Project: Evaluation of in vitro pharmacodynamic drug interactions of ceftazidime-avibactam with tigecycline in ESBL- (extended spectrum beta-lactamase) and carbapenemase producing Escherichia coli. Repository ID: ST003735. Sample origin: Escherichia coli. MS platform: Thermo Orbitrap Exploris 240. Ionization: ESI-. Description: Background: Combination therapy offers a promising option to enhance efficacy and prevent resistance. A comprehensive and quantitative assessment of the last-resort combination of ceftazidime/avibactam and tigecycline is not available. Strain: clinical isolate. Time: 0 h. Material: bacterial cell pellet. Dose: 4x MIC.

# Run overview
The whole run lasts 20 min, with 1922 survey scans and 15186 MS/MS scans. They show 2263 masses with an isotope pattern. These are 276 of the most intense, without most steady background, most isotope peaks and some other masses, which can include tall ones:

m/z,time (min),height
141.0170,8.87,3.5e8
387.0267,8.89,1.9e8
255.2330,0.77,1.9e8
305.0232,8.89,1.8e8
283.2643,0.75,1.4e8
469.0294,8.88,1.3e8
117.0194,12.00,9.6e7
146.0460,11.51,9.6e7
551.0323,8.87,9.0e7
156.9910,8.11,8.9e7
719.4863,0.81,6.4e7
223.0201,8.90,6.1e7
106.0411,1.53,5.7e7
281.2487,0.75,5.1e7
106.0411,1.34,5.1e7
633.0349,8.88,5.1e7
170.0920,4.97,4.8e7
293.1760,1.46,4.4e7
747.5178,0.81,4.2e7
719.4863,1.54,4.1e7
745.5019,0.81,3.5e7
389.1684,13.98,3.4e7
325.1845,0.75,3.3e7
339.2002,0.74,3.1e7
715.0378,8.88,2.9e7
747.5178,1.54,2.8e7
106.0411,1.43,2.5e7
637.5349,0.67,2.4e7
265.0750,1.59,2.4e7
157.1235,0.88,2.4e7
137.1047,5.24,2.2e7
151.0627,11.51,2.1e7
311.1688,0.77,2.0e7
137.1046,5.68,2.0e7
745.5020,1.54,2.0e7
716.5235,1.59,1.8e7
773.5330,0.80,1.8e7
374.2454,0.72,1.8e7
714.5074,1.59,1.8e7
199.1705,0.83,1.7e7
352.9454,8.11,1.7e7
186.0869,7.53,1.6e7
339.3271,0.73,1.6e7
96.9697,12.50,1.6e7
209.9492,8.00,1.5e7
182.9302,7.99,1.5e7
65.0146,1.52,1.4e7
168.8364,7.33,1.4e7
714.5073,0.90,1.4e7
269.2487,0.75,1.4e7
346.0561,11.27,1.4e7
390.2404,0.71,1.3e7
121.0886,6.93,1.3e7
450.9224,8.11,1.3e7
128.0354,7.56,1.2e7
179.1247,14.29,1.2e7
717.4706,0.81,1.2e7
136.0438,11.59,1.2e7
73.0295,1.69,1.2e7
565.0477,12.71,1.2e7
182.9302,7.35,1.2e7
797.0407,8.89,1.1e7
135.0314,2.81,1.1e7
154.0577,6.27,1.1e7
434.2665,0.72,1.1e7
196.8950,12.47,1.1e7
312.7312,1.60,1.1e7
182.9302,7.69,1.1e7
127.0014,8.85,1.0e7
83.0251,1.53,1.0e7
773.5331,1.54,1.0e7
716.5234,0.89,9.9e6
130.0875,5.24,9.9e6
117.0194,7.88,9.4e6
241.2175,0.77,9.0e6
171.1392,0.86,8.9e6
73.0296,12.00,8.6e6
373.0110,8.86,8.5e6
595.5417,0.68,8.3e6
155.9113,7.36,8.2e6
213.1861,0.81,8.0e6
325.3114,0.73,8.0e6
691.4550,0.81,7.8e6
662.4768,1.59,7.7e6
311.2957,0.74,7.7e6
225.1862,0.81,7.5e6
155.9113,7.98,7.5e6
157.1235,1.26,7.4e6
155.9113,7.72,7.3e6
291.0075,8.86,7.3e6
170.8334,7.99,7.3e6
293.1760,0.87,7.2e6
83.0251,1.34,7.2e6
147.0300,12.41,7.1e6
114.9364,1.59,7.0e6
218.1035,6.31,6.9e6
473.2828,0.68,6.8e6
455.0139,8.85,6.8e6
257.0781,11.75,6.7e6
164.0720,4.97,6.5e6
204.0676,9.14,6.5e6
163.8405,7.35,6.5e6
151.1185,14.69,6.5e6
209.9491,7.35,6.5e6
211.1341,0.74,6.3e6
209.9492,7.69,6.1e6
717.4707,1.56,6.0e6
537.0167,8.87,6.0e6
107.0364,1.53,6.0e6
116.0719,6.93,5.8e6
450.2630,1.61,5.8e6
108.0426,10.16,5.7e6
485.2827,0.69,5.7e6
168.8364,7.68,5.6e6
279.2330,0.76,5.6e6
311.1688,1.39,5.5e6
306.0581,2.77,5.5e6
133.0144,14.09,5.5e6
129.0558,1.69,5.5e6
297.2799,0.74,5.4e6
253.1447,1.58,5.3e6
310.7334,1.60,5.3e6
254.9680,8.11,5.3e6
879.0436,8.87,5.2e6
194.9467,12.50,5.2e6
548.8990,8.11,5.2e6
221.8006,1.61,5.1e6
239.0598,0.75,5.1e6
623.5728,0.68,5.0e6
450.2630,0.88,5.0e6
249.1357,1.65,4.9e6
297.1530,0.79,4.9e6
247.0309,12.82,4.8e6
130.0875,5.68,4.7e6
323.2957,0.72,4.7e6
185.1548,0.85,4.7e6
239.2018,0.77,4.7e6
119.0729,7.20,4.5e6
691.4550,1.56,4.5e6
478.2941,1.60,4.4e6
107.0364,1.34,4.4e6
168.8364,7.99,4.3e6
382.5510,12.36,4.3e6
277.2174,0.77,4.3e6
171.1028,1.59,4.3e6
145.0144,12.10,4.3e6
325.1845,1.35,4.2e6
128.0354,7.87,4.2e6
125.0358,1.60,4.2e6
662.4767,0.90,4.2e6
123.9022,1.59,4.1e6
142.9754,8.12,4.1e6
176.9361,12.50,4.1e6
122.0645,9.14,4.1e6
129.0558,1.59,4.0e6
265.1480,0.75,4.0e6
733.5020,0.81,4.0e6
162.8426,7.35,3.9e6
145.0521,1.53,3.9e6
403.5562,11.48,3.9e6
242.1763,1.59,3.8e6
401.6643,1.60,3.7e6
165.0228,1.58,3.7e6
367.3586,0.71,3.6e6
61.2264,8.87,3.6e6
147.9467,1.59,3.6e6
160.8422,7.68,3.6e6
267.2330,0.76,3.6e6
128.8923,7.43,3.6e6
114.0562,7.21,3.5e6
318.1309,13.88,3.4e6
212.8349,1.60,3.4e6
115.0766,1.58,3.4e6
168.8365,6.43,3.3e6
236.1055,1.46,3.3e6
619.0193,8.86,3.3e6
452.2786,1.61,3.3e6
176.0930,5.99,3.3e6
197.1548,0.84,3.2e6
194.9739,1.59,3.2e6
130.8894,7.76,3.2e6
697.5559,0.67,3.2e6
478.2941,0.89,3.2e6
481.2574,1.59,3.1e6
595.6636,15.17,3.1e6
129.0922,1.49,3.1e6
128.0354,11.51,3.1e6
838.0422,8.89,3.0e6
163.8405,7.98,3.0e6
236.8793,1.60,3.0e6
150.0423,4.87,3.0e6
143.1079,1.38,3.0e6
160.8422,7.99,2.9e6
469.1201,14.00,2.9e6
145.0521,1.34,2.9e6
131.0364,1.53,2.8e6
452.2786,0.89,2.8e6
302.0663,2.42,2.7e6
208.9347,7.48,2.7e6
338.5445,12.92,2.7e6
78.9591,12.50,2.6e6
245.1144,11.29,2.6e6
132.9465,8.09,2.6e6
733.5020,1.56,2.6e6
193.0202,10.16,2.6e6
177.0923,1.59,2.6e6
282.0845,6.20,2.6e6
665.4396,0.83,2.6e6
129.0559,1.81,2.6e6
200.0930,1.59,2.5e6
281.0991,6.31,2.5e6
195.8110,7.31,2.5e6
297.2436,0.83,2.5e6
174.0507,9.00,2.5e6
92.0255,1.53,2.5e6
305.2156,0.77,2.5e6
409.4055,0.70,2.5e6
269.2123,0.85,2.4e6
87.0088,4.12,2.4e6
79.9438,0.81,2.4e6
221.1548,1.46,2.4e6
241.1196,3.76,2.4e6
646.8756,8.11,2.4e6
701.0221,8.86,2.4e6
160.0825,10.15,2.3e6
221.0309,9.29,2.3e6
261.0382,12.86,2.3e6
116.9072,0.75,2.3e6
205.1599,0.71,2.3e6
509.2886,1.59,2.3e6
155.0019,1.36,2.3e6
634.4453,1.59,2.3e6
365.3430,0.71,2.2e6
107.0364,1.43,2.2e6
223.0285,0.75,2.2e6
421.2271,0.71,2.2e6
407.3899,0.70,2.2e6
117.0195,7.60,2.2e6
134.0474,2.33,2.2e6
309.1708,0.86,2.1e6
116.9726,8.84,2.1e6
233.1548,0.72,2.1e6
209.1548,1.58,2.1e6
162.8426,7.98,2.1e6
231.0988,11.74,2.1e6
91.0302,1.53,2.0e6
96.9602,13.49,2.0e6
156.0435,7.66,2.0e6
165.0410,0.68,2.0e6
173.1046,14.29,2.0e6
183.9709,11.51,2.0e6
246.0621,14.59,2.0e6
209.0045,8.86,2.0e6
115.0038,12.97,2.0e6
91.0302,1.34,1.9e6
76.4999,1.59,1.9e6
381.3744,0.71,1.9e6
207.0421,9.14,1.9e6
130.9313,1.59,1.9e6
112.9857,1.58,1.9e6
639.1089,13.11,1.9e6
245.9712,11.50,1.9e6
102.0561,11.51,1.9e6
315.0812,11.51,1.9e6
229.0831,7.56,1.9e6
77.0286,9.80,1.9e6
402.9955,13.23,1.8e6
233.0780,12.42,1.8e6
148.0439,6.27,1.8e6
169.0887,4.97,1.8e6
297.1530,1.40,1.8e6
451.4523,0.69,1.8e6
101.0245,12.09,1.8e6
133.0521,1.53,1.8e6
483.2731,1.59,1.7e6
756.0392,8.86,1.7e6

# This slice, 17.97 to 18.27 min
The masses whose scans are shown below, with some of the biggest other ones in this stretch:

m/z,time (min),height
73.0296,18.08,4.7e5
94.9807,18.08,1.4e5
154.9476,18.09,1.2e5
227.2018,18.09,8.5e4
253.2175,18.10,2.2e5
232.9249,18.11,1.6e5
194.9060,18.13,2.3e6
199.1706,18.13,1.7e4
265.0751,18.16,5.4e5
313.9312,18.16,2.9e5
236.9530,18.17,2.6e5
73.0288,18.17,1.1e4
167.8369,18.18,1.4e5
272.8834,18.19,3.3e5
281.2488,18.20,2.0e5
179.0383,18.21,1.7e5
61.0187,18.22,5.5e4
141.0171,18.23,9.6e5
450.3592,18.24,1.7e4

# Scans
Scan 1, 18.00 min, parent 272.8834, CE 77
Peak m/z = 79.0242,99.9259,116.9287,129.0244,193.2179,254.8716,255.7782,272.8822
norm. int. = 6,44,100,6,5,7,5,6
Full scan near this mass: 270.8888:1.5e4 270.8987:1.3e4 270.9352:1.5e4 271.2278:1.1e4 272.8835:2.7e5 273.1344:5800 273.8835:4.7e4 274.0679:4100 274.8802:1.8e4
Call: Likely inorganic or metal-containing ion. This scan alone may not settle the call. Confidence 0.78.

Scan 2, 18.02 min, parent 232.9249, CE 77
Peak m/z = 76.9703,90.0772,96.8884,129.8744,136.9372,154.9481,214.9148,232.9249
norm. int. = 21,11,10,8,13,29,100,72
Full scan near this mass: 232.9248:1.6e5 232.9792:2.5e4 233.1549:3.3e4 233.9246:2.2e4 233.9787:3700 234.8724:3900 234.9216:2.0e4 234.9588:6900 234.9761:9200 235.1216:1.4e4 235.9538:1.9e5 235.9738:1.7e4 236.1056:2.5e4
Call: Likely inorganic or metal-containing ion. Confidence 0.80.

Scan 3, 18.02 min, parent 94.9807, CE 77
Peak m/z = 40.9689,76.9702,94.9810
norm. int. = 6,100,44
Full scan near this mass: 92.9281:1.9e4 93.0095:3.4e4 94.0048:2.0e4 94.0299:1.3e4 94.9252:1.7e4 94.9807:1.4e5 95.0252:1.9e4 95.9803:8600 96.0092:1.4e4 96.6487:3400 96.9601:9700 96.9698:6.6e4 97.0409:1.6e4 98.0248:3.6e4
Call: Composition CH3O3S-; not identified further. This scan alone may not settle the call. Confidence 0.98.
Peak formulas, by exact mass:
94.9810: CH3O3S- precursor
76.9702: CHO2S- loss of H2O
Possible structures for CH4O3S [M-H]- (probability):
Methanesulfonic acid, CS(=O)(=O)O (26%)
C=S(=O)(O)O (6%)
hydroxymethanesulfinic acid, O=S(O)CO (3%)
other (65%)

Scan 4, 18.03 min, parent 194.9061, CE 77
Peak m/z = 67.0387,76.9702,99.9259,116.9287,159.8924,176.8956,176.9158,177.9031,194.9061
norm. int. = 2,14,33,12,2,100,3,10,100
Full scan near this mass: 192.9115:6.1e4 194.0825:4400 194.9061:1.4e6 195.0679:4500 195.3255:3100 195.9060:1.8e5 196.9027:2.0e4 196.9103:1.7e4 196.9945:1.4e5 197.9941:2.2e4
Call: Likely inorganic or metal-containing ion. Confidence 0.80.

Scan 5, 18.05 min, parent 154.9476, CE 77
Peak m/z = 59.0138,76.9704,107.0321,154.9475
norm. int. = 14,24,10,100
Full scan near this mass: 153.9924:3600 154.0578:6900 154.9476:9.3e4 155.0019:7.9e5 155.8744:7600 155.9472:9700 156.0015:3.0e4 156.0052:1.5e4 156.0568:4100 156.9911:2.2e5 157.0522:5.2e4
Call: Ion formula probably C2H3O4S2-. This scan alone may not settle the call. Confidence 0.82. The spectrum may be mixed.
Peak formulas, by exact mass:
154.9475: C2H3O4S2- precursor
76.9704: CHO2S- loss of CH2O2S
59.0138: C2H3O2- loss of O2S2

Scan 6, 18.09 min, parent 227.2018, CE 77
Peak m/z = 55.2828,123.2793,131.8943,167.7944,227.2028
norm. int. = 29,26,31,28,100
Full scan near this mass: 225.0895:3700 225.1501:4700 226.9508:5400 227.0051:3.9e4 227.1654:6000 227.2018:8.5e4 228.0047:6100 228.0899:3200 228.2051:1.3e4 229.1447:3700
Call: Composition C14H27O2-; not identified further. This scan alone may not settle the call. Much of the strong signal is not assigned to this ion.

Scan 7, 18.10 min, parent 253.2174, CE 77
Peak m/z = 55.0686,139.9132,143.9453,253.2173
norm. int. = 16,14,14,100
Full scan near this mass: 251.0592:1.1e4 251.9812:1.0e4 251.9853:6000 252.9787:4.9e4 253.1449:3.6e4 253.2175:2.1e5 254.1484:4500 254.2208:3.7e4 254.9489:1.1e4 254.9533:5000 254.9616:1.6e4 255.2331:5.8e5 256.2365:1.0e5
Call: Composition C16H29O2-; not identified further.

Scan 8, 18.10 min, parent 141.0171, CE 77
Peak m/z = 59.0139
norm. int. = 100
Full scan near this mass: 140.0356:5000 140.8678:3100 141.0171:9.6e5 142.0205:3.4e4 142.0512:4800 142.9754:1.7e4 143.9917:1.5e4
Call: Ion formula probably C4H6NaO4-. Another ion of the same compound would help confirm this. Confidence 0.83.
Peak formulas, by exact mass:
59.0139: C2H3O2- loss of C2H3NaO2

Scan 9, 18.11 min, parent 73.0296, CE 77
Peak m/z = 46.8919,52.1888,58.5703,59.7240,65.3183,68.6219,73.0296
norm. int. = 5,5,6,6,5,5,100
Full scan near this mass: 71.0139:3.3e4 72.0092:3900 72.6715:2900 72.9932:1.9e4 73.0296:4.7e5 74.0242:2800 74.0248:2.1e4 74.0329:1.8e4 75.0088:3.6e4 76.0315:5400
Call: Composition C3H5O2-; not identified further. This scan alone may not settle the call.

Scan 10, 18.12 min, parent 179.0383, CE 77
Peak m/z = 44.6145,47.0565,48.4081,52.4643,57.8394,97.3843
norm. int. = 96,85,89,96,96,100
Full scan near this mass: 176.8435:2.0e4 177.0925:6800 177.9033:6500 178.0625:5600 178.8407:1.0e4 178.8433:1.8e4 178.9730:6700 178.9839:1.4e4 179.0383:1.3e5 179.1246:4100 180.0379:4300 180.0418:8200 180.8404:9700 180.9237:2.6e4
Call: Ion formula probably C6H11O4S-. This scan alone may not settle the call. Much of the strong signal is not assigned to this ion.

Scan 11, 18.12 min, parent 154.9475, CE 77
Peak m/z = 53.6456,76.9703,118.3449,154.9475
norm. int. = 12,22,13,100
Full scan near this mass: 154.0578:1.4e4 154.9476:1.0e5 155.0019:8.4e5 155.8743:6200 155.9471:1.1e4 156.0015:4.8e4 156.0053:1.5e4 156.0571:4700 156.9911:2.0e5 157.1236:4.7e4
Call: Ion formula probably C2H3O4S2-. This scan alone may not settle the call. The spectrum may be mixed.

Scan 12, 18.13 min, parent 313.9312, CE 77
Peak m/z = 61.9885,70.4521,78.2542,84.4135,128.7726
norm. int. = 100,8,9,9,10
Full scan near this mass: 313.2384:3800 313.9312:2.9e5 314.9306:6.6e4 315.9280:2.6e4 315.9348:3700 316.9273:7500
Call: Likely inorganic or metal-containing ion. This scan alone may not settle the call. Confidence 0.78.

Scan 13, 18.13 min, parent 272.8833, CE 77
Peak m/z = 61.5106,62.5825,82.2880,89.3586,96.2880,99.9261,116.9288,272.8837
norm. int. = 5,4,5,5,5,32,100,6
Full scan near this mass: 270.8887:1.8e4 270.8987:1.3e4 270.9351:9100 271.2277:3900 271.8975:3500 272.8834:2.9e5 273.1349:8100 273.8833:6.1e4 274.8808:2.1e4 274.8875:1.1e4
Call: Likely inorganic or metal-containing ion. This scan alone may not settle the call. Confidence 0.78.

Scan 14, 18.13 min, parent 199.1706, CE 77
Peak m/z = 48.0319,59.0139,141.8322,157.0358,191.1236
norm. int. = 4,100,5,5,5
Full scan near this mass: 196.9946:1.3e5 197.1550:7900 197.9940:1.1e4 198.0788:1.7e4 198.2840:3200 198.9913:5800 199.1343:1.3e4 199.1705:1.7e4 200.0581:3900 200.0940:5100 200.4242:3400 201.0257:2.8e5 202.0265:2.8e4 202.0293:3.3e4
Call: C12H23O2-; most likely C12H24O2 as [M-H]-. No structure assigned. Confidence 0.86. The spectrum may be mixed.
Peak formulas, by exact mass:
59.0139: C2H3O2-
Possible structures for C12H24O2 [M-H]- (probability):
Decyl acetate, CCCCCCCCCCOC(C)=O (28%)
7-methylnonyl acetate, CCC(C)CCCCCCOC(C)=O (5%)
other (67%)

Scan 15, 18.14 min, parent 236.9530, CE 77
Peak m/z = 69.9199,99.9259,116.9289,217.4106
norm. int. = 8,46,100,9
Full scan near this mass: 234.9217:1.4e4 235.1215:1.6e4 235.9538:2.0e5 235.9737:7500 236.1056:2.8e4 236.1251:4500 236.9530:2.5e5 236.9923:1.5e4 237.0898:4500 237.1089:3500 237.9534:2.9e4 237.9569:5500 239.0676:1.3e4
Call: Likely inorganic or metal-containing ion. This scan alone may not settle the call. Confidence 0.78.

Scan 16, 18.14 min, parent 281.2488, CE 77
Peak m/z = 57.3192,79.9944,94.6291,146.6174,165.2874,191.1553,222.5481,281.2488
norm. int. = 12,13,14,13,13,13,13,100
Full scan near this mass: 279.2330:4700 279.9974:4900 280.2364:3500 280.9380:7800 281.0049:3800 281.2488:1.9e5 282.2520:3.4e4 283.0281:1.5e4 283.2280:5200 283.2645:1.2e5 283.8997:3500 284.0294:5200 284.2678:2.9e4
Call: Composition C18H33O2-; not identified further. This scan alone may not settle the call.

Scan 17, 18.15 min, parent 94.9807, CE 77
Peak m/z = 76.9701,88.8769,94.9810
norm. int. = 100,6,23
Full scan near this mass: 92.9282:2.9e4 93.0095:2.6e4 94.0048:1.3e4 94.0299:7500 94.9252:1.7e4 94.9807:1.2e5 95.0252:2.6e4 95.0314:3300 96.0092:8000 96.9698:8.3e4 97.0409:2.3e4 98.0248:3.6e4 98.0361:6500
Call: Composition CH3O3S-; not identified further. This scan alone may not settle the call. Confidence 0.98.
Peak formulas, by exact mass:
94.9810: CH3O3S- precursor
76.9701: CHO2S- loss of H2O
Possible structures for CH4O3S [M-H]- (probability):
Methanesulfonic acid, CS(=O)(=O)O (26%)
C=S(=O)(O)O (5%)
hydroxymethanesulfinic acid, O=S(O)CO (3%)
other (66%)

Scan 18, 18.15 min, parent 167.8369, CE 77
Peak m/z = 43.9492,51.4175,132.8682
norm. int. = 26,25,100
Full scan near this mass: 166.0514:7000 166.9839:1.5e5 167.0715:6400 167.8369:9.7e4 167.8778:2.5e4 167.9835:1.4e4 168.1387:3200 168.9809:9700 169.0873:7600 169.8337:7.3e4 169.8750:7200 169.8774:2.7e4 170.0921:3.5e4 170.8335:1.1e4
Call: Likely inorganic or metal-containing ion. This scan alone may not settle the call. Confidence 0.78.

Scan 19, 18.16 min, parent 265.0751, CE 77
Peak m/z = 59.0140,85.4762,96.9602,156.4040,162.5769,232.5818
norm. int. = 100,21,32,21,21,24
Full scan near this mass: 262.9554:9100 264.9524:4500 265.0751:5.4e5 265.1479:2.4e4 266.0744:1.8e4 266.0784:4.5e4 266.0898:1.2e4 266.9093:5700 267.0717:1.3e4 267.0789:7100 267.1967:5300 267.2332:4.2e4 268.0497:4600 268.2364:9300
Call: Ion formula probably C10H17O6S-. This scan alone may not settle the call. Confidence 0.88.
Peak formulas, by exact mass:
96.9602: HO4S-
59.0140: C2H3O2-

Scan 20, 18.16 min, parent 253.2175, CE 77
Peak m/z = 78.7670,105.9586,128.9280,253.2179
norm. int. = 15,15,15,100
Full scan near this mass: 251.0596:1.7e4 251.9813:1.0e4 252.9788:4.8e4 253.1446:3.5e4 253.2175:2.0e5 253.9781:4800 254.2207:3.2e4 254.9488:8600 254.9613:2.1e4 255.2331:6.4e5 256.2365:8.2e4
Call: Composition C16H29O2-; not identified further. This scan alone may not settle the call.

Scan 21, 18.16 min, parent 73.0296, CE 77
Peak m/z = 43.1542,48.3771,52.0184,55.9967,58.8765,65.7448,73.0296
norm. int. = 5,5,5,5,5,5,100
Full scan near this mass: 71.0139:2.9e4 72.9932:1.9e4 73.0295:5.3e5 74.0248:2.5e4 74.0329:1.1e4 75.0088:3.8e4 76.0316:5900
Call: Ion formula probably C3H5O2-. This scan alone may not settle the call.

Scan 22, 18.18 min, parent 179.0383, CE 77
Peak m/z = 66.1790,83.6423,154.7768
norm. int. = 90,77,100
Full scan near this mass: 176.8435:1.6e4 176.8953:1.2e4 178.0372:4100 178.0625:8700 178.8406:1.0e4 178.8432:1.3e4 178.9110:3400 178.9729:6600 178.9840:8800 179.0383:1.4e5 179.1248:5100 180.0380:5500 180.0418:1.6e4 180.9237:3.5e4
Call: Ion formula probably C6H11O4S-. This scan alone may not settle the call. Much of the strong signal is not assigned to this ion.

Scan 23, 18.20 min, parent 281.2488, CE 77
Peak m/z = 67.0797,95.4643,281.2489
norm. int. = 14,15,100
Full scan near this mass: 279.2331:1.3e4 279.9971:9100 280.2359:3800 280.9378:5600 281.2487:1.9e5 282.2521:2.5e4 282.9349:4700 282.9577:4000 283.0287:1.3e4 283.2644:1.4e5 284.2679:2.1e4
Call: Composition C18H33O2-; not identified further. This scan alone may not settle the call.

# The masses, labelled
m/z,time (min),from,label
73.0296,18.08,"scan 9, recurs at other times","probably C3H5O2- (perhaps background, or a peak's tail)"
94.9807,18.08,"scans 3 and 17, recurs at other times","probably CH3O3S- (perhaps background, or a peak's tail)"
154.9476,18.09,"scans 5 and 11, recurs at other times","tentatively C2H3O4S2- (the spectrum may be mixed) (perhaps background, or a peak's tail)"
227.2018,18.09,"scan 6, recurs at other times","probably C14H27O2- (the spectrum may be mixed) (perhaps background, or a peak's tail)"
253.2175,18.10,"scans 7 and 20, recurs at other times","probably C16H29O2- (perhaps background, or a peak's tail)"
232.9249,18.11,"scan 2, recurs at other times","probably an inorganic or metal-containing ion (perhaps background, or a peak's tail)"
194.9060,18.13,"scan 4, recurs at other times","probably an inorganic or metal-containing ion (perhaps background, or a peak's tail)"
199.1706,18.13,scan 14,probably C12H24O2 [M-H]- (the spectrum may be mixed)
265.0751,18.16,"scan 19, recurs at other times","tentatively C10H17O6S- (perhaps background, or a peak's tail)"
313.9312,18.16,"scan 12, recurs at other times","probably an inorganic or metal-containing ion (perhaps background, or a peak's tail)"
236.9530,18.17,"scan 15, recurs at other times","probably an inorganic or metal-containing ion (perhaps background, or a peak's tail)"
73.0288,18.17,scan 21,tentatively C3H5O2-
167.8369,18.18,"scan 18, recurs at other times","probably an inorganic or metal-containing ion (perhaps background, or a peak's tail)"
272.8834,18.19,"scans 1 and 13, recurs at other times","probably an inorganic or metal-containing ion (perhaps background, or a peak's tail)"
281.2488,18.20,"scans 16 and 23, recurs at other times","probably C18H33O2- (perhaps background, or a peak's tail)"
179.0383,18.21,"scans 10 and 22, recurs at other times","tentatively C6H11O4S- (the spectrum may be mixed) (perhaps background, or a peak's tail)"
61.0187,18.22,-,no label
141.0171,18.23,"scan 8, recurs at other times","tentatively C4H6NaO4- (perhaps background, or a peak's tail)"
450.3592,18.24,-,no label